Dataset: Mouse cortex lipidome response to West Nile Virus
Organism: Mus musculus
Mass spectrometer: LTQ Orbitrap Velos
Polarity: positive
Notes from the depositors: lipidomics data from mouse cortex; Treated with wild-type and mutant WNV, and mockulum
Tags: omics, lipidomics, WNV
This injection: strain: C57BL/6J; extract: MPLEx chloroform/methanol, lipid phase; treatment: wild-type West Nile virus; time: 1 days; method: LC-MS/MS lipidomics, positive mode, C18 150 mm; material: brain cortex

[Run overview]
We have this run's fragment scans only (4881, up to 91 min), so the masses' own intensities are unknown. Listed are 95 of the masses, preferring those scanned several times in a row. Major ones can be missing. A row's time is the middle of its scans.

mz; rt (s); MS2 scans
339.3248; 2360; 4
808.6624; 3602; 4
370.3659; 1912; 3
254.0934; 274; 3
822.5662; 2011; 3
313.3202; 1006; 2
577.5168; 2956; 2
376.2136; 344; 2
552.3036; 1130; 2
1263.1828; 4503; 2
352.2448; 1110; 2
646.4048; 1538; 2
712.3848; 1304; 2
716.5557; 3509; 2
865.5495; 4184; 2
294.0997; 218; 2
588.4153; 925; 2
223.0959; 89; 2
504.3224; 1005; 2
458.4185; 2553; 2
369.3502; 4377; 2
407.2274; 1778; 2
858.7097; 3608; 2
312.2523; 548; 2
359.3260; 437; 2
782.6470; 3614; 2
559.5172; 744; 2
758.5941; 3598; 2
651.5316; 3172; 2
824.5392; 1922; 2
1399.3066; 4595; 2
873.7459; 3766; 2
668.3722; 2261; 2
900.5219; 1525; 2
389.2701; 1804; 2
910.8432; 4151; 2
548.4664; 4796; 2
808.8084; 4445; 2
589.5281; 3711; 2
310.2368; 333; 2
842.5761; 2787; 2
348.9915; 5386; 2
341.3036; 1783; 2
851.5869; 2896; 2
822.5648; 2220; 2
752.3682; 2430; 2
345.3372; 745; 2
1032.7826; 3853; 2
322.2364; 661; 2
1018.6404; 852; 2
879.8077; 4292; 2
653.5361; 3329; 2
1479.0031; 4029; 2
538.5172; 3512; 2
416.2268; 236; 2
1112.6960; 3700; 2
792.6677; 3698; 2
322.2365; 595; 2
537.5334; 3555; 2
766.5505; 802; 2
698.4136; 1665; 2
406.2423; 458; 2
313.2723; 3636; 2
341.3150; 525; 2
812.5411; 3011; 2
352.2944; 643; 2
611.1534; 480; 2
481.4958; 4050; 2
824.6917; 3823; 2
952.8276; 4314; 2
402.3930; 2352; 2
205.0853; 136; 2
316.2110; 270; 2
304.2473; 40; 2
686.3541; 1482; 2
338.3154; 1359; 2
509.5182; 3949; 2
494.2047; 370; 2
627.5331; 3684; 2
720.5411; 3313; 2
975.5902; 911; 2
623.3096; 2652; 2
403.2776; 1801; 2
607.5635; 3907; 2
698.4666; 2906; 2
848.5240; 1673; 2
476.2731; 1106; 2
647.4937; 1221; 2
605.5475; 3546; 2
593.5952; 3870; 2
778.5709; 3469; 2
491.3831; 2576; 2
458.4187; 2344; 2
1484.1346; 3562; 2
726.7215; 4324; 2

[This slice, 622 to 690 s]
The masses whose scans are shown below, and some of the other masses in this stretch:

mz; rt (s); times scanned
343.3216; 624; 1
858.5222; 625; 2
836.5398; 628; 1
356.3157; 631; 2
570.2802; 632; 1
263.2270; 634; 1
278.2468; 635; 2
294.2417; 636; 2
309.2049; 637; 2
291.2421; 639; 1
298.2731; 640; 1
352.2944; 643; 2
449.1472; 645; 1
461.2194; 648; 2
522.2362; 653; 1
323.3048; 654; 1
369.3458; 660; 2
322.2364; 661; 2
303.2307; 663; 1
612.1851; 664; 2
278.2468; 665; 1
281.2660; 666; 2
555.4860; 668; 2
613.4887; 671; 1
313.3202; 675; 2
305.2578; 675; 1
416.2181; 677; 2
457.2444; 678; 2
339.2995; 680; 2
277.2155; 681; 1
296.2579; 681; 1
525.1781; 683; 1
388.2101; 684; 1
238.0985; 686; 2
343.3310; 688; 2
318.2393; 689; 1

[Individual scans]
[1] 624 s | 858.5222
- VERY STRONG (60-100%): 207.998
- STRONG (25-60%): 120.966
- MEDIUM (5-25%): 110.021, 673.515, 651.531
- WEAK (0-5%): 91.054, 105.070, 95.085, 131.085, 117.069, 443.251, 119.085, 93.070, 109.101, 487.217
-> Likely formula C46H78NO10P ([M+Na]+, ion C46H78NNaO10P+). Estimated probability 0.80.
Fragment ions: m/z 91.054 C7H7+ | m/z 105.070 C8H9+ | m/z 110.021 C3H5NNaO2+ | m/z 207.998 C3H8NNaO6P+

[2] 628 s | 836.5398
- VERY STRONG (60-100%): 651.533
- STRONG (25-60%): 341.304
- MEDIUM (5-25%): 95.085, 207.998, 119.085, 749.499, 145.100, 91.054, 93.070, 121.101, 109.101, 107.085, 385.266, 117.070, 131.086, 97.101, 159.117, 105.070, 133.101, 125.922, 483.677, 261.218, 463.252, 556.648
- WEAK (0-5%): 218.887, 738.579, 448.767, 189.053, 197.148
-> PS 40:6, C46H78NO10P, [M+H]+; phosphatidylserine by its class-specific fragments.
Fragment ions: m/z 91.054 C7H7+ | m/z 93.070 C7H9+ | m/z 95.085 C7H11+ | m/z 97.101 C7H13+ | m/z 105.070 C8H9+ | m/z 107.085 C8H11+ | m/z 109.101 C8H13+ | m/z 117.070 C9H9+ | m/z 119.085 C9H11+ | m/z 121.101 C9H13+ | m/z 131.086 C10H11+ | m/z 133.101 C10H13+ | m/z 145.100 C11H13+ | m/z 159.117 C12H15+ | m/z 189.053 C4H14O6P+ | m/z 341.304 C21H41O3+

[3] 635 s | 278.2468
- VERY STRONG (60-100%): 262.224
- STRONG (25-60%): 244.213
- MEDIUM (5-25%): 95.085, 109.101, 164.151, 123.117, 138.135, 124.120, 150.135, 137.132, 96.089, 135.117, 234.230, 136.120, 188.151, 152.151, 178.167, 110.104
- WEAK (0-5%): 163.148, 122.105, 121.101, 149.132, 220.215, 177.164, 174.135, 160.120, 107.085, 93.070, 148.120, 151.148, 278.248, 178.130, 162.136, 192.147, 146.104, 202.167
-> The ion is C18H32NO+. A better scan would help confirm this. Much of the strong signal is not assigned to this ion.

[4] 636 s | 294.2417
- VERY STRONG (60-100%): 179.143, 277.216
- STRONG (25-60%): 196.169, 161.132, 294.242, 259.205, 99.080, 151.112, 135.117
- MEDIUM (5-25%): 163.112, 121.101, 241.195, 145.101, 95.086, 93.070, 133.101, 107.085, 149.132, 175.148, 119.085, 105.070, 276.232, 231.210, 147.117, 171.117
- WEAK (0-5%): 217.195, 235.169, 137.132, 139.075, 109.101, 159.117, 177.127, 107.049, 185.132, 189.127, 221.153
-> The ion is C18H32NO2+. Estimated probability 0.99.
Fragment ions: m/z 93.070 C7H9+ | m/z 95.086 C7H11+ | m/z 99.080 C6H11O+ | m/z 105.070 C8H9+ | m/z 107.085 C8H11+ | m/z 109.101 C8H13+ | m/z 119.085 C9H11+ | m/z 121.101 C9H13+ | m/z 133.101 C10H13+ | m/z 135.117 C10H15+ | m/z 137.132 C10H17+ | m/z 139.075 C8H11O2+ | m/z 145.101 C11H13+ | m/z 147.117 C11H15+ | m/z 149.132 C11H17+ | m/z 151.112 C10H15O+ | m/z 159.117 C12H15+ | m/z 161.132 C12H17+ | m/z 163.112 C11H15O+ | m/z 175.148 C13H19+ | m/z 177.127 C12H17O+ | m/z 179.143 C12H19O+ | m/z 196.169 C12H22NO+ loss of C6H10O | m/z 217.195 C16H25+ loss of C2H7NO2 | m/z 231.210 C17H27+ loss of CH5NO2 | m/z 235.169 C15H23O2+ loss of C3H9N | m/z 241.195 C18H25+ loss of 2 H2O + NH3 | m/z 259.205 C18H27O+ loss of H2O + NH3 | m/z 276.232 C18H30NO+ loss of H2O | m/z 277.216 C18H29O2+ loss of NH3 | m/z 294.242 precursor

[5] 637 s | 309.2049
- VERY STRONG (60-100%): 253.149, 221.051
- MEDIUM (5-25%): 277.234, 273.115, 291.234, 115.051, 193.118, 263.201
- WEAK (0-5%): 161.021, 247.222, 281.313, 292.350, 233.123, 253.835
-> The ion is C18H29O4+. A better scan would help confirm this. Much of the strong signal is not assigned to this ion.

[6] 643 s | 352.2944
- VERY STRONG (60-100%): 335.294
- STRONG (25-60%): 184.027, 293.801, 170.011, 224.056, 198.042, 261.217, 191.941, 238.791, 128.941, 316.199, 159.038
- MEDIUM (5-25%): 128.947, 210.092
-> Ion formula probably C20H38N3O2+. A better scan would help confirm this.

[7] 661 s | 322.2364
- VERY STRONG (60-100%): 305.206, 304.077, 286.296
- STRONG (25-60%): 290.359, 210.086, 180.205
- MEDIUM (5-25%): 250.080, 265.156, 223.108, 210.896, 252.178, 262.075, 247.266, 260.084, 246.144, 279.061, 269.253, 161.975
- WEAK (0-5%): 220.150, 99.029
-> Ion formula probably C19H32NO3+. Much of the strong signal is not assigned to this ion.

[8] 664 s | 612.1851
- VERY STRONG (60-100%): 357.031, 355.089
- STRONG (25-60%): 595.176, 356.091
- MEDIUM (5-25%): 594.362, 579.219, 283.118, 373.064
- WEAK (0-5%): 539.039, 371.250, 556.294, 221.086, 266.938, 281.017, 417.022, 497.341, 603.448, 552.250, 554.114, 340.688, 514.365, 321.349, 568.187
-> Likely siloxane background ion. A better scan would help confirm this. Estimated probability 0.93.

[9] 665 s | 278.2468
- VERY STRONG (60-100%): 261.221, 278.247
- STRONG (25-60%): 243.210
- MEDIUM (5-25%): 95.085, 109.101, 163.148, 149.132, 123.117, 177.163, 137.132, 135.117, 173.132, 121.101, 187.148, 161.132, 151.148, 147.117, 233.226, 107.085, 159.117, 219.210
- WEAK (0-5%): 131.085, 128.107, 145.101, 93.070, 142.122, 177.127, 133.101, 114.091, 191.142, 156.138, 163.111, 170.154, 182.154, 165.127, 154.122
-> The ion is C18H32NO+. Estimated probability 0.98.
Fragment ions: m/z 93.070 C7H9+ | m/z 95.085 C7H11+ | m/z 107.085 C8H11+ | m/z 109.101 C8H13+ | m/z 114.091 C6H12NO+ | m/z 121.101 C9H13+ | m/z 123.117 C9H15+ | m/z 128.107 C7H14NO+ | m/z 131.085 C10H11+ | m/z 133.101 C10H13+ | m/z 135.117 C10H15+ | m/z 137.132 C10H17+ | m/z 142.122 C8H16NO+ | m/z 145.101 C11H13+ | m/z 147.117 C11H15+ | m/z 149.132 C11H17+ | m/z 151.148 C11H19+ | m/z 161.132 C12H17+ | m/z 163.148 C12H19+ | m/z 177.127 C12H17O+ | m/z 177.163 C13H21+ | m/z 219.210 C16H27+ loss of C2H5NO | m/z 233.226 C17H29+ loss of CH3NO | m/z 243.210 C18H27+ loss of H2O + NH3 | m/z 261.221 C18H29O+ loss of NH3 | m/z 278.247 precursor

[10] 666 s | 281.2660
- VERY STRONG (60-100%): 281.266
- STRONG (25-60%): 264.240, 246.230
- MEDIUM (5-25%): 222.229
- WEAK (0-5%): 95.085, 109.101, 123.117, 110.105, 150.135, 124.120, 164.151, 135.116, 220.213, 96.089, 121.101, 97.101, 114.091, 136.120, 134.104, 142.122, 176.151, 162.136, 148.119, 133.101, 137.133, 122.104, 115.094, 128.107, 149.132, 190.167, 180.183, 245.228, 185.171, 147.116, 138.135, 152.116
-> The ion is C18H34NO+. What was isolated is the M+1 isotope of that ion.

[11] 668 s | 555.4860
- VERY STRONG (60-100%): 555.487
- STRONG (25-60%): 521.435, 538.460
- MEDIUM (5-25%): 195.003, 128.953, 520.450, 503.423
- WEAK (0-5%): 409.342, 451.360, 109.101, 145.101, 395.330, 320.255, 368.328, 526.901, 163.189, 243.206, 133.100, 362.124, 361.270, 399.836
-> Ion formula probably C36H63N2O2+. This ion alone may not settle the call.

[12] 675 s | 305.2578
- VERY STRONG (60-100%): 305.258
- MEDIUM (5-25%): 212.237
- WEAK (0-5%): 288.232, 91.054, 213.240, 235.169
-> The ion is C19H33N2O+. Estimated probability 0.99.
Fragment ions: m/z 91.054 C7H7+ | m/z 212.237 C14H30N+ loss of C5H3NO | m/z 288.232 C19H30NO+ loss of NH3 | m/z 305.258 precursor

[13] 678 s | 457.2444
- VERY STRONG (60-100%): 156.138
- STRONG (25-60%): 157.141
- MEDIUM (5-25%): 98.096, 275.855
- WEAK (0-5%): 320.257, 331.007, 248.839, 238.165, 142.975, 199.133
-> Low-mass fragments fit 156.138 C9H18NO+, 98.096 C6H12N+. No confident formula. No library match.

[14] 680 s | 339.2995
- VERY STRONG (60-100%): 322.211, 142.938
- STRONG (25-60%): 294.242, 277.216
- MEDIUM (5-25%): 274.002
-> The ion is C20H39N2O2+. A better scan would help confirm this.

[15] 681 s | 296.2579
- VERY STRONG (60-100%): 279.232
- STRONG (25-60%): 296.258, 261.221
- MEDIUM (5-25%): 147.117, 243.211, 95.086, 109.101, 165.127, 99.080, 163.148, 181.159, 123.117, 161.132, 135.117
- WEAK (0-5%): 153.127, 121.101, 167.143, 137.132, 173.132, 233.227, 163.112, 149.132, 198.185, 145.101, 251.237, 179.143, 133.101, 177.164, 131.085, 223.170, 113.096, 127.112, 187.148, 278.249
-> The ion is C18H34NO2+. Estimated probability 1.00.
Fragment ions: m/z 95.086 C7H11+ | m/z 99.080 C6H11O+ | m/z 109.101 C8H13+ | m/z 121.101 C9H13+ | m/z 123.117 C9H15+ | m/z 135.117 C10H15+ | m/z 137.132 C10H17+ | m/z 147.117 C11H15+ | m/z 153.127 C10H17O+ | m/z 161.132 C12H17+ | m/z 163.148 C12H19+ | m/z 165.127 C11H17O+ | m/z 167.143 C11H19O+ | m/z 181.159 C12H21O+ | m/z 243.211 C18H27+ loss of 2 H2O + NH3 | m/z 261.221 C18H29O+ loss of H2O + NH3 | m/z 279.232 C18H31O2+ loss of NH3 | m/z 296.258 precursor

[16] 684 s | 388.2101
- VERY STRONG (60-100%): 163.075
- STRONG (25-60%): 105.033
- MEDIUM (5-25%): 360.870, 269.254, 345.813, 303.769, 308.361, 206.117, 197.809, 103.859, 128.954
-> The ion is C22H30NO5+. Estimated probability 0.91.
Fragment ions: m/z 105.033 C7H5O+ | m/z 163.075 C10H11O2+ | m/z 206.117 C12H16NO2+

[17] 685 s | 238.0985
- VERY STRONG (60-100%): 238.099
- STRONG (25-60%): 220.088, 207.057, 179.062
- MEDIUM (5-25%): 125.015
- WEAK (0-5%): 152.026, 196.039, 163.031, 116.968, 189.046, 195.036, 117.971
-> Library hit: Ketamine; C13H16ClNO; [M+H]+; CNC1(c2ccccc2Cl)CCCCC1=O.
Fragment ions: m/z 125.015 C7H6Cl+ chlorobenzyl | m/z 152.026 C8H7ClN+ loss of C5H10O | m/z 163.031 C10H8Cl+ loss of C3H9NO | m/z 179.062 C11H12Cl+ loss of C2H5NO | m/z 189.046 C12H10Cl+ | m/z 207.057 C12H12ClO+ loss of CH5N | m/z 220.088 C13H15ClN+ loss of H2O | m/z 238.099 precursor

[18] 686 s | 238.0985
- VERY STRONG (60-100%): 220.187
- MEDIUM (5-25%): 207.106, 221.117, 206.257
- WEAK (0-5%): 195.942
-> The ion is C13H17ClNO+. A better scan would help confirm this. Much of the strong signal is not assigned to this ion.

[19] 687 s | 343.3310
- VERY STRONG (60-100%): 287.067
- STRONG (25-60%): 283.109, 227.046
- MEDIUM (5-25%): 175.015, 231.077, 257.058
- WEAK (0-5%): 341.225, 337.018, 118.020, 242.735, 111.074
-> Ion formula probably C20H43N2O2+. A better scan would help confirm this.

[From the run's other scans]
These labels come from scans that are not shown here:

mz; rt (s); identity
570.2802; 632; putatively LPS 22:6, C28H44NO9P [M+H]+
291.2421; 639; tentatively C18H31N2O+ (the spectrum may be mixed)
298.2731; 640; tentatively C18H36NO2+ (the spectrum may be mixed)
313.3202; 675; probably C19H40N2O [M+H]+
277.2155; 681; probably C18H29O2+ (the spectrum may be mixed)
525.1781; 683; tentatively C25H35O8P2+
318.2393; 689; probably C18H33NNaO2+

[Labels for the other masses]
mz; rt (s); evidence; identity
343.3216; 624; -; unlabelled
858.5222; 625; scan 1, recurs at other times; probably C46H78NO10P [M+Na]+ (perhaps background, or a peak's tail)
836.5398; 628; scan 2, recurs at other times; PS 40:6, C46H78NO10P [M+H]+ (perhaps background, or a peak's tail)
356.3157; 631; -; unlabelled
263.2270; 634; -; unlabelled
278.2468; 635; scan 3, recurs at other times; probably C18H32NO+ (the spectrum may be mixed) (perhaps background, or a peak's tail)
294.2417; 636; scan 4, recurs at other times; C18H32NO2+ (perhaps background, or a peak's tail)
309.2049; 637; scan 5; probably C18H29O4+ (the spectrum may be mixed)
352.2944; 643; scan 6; tentatively C20H38N3O2+
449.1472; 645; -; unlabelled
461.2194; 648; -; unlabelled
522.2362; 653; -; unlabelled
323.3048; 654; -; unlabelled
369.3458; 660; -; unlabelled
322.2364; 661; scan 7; tentatively C19H32NO3+ (the spectrum may be mixed)
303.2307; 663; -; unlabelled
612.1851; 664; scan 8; probably a siloxane background ion
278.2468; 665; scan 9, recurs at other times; C18H32NO+ (perhaps background, or a peak's tail)
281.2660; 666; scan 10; perhaps an isotope peak of C18H34NO+
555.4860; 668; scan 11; tentatively C36H63N2O2+
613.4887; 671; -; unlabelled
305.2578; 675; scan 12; C19H33N2O+
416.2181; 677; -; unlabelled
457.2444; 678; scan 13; unlabelled
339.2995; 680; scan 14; probably C20H39N2O2+
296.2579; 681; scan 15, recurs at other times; C18H34NO2+ (perhaps background, or a peak's tail)
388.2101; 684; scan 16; C22H30NO5+
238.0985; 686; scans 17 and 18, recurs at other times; putatively Ketamine, C13H16ClNO [M+H]+ (perhaps background, or a peak's tail)
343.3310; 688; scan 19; tentatively C20H43N2O2+